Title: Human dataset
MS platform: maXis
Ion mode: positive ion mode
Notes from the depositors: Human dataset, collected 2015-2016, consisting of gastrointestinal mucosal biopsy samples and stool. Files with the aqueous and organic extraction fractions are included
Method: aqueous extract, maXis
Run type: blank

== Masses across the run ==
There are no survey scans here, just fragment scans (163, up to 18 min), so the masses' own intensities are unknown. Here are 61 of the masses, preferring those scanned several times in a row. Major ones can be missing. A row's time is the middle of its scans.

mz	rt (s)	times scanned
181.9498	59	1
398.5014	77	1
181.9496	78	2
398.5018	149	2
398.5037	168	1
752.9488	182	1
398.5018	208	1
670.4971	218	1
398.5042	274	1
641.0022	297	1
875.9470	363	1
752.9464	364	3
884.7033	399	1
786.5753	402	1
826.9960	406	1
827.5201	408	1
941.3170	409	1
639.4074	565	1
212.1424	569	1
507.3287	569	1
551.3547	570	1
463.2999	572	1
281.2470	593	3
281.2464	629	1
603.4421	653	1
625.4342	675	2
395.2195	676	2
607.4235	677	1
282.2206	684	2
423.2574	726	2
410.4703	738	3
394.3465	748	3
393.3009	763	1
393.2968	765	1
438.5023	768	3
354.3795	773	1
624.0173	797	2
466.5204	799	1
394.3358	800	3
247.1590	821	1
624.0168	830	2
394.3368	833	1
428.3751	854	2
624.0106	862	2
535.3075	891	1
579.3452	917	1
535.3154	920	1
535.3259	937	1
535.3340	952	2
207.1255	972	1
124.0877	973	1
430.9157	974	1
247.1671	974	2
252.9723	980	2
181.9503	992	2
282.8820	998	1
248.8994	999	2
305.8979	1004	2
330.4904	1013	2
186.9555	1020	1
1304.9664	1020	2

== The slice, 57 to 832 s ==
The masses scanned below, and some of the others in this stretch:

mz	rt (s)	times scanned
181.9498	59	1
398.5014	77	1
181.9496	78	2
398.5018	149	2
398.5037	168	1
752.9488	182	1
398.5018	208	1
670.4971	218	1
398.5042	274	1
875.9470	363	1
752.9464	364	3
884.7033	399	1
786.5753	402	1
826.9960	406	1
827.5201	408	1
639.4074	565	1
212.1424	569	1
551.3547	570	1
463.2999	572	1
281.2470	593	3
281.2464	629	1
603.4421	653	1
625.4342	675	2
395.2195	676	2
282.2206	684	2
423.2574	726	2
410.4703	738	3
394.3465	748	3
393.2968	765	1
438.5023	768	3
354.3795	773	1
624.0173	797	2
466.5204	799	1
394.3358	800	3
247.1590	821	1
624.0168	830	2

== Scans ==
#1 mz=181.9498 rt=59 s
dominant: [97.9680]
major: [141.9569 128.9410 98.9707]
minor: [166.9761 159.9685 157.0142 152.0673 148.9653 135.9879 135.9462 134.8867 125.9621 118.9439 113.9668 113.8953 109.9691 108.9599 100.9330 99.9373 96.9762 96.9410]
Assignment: Reads as inorganic or metal-containing ion. A better scan would help confirm this. Confidence 0.77.

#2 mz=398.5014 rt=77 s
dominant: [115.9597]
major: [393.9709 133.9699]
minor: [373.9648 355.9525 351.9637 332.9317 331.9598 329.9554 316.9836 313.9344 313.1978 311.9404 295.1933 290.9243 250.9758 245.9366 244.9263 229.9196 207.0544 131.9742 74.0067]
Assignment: Reads as inorganic or metal-containing ion. A better scan would help confirm this. Confidence 0.66.

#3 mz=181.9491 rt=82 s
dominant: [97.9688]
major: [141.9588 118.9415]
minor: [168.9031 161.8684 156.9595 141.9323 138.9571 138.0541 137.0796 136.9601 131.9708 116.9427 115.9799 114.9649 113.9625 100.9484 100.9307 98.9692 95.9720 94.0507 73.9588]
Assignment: Reads as inorganic or metal-containing ion. Confidence 0.80.

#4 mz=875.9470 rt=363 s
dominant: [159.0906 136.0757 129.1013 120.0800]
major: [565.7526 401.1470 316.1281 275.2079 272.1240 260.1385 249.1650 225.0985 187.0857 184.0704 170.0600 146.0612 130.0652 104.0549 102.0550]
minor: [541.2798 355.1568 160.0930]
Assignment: No annotation.

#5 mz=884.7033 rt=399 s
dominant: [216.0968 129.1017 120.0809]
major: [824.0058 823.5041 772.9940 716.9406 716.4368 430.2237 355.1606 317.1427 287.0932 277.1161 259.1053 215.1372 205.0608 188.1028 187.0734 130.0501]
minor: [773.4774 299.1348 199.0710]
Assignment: No annotation.

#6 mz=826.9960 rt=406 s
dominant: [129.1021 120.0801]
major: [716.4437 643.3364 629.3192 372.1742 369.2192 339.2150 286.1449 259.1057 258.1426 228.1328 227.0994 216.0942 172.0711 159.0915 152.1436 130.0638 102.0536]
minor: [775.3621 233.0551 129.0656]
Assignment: Unassigned.

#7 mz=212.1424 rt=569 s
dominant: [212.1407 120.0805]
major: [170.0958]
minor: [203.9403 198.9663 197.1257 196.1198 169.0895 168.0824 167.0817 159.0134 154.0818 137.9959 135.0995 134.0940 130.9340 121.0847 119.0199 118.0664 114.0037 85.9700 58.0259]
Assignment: Likely formula C15H17N ([M+H]+, ion C15H18N+). Confidence 0.90.
Annotated peaks:
  120.0805 C8H10N+ loss of C7H8
  170.0958 C12H12N+ loss of C3H6
  212.1407 C15H18N+ (precursor)

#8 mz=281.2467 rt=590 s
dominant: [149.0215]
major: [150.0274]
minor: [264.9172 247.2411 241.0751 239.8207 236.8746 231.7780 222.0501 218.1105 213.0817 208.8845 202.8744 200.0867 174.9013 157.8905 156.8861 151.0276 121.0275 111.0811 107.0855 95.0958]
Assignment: Tentative composition C18H33O2+. A better scan would help confirm this. Some main peaks are unassigned, so the spectrum may be mixed.

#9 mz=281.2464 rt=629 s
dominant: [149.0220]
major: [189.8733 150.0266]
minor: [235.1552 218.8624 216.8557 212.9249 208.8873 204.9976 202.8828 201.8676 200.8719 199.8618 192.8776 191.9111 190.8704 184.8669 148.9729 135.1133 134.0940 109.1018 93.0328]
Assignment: Tentative composition C18H33O2+. A better scan would help confirm this. Some main peaks are unassigned, so the spectrum may be mixed.

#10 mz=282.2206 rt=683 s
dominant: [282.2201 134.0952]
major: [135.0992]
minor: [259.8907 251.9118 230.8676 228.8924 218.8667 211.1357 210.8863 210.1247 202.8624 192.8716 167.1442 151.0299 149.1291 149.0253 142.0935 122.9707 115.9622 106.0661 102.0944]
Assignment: Likely formula C20H27N ([M+H]+, ion C20H28N+). Confidence 0.83.
Chance of each structure for C20H27N [M+H]+:
  DBDPA, CC(C)(C)c1ccc(Nc2ccc(C(C)(C)C)cc2)cc1: 42%
  N-phenyl-4-(2,4,4-trimethylpentan-2-yl)aniline, CC(C)(C)CC(C)(C)c1ccc(Nc2ccccc2)cc1: 21%
  something else: 37%
Annotated peaks:
  106.0661 C7H8N+
  134.0952 C9H12N+
  282.2201 C20H28N+ (precursor)

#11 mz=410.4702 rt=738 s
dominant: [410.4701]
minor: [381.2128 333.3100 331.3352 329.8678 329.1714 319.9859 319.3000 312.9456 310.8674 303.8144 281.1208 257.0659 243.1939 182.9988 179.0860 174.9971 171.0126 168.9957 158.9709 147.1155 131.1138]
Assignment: Tentative composition C28H60N+. A better scan would help confirm this.

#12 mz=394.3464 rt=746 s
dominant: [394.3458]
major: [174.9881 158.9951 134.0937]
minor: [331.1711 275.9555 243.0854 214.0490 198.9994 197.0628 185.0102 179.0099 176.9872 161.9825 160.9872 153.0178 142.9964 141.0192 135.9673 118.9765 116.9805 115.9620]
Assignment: Ion formula C28H44N+; adduct and structure open. A better scan would help confirm this. Some main peaks are unassigned, so the spectrum may be mixed.

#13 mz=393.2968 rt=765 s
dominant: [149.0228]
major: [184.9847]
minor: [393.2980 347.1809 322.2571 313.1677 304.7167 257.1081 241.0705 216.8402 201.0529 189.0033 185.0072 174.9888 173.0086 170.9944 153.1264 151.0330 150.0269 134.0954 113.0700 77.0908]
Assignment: Tentative composition C22H42NaO4+. A better scan would help confirm this. Some main peaks are unassigned, so the spectrum may be mixed.

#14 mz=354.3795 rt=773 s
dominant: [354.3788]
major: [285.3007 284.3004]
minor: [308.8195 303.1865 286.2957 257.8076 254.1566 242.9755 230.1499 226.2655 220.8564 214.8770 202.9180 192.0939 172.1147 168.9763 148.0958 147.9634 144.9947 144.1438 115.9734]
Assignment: Unknown.

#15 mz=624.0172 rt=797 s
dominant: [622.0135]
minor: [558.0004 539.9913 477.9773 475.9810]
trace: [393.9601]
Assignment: Reads as inorganic or metal-containing ion. Confidence 0.80.

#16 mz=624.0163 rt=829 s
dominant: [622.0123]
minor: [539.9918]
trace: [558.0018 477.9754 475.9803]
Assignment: Reads as inorganic or metal-containing ion. Confidence 0.80.

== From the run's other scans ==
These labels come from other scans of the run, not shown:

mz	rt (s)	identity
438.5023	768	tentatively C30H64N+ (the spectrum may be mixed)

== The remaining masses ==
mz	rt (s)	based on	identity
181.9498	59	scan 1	probably an inorganic or metal-containing ion
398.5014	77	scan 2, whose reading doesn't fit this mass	unlabelled
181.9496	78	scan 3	probably an inorganic or metal-containing ion
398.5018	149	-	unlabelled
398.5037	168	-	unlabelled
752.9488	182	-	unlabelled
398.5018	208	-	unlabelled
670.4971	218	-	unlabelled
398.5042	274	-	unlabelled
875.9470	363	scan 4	unlabelled
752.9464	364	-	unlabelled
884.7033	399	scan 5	unlabelled
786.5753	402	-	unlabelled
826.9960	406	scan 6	unlabelled
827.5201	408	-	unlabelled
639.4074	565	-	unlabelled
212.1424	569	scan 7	probably C15H17N [M+H]+
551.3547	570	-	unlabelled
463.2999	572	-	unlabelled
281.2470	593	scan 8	tentatively C18H33O2+ (the spectrum may be mixed)
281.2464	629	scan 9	tentatively C18H33O2+ (the spectrum may be mixed)
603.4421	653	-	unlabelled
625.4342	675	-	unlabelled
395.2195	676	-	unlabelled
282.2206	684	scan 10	probably C20H27N [M+H]+
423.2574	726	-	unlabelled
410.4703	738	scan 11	tentatively C28H60N+
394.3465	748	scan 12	probably C28H44N+ (the spectrum may be mixed)
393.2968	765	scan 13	tentatively C22H42NaO4+ (the spectrum may be mixed)
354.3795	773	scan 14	unlabelled
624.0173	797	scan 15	probably an inorganic or metal-containing ion
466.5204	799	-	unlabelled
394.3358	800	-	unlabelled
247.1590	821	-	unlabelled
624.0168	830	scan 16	probably an inorganic or metal-containing ion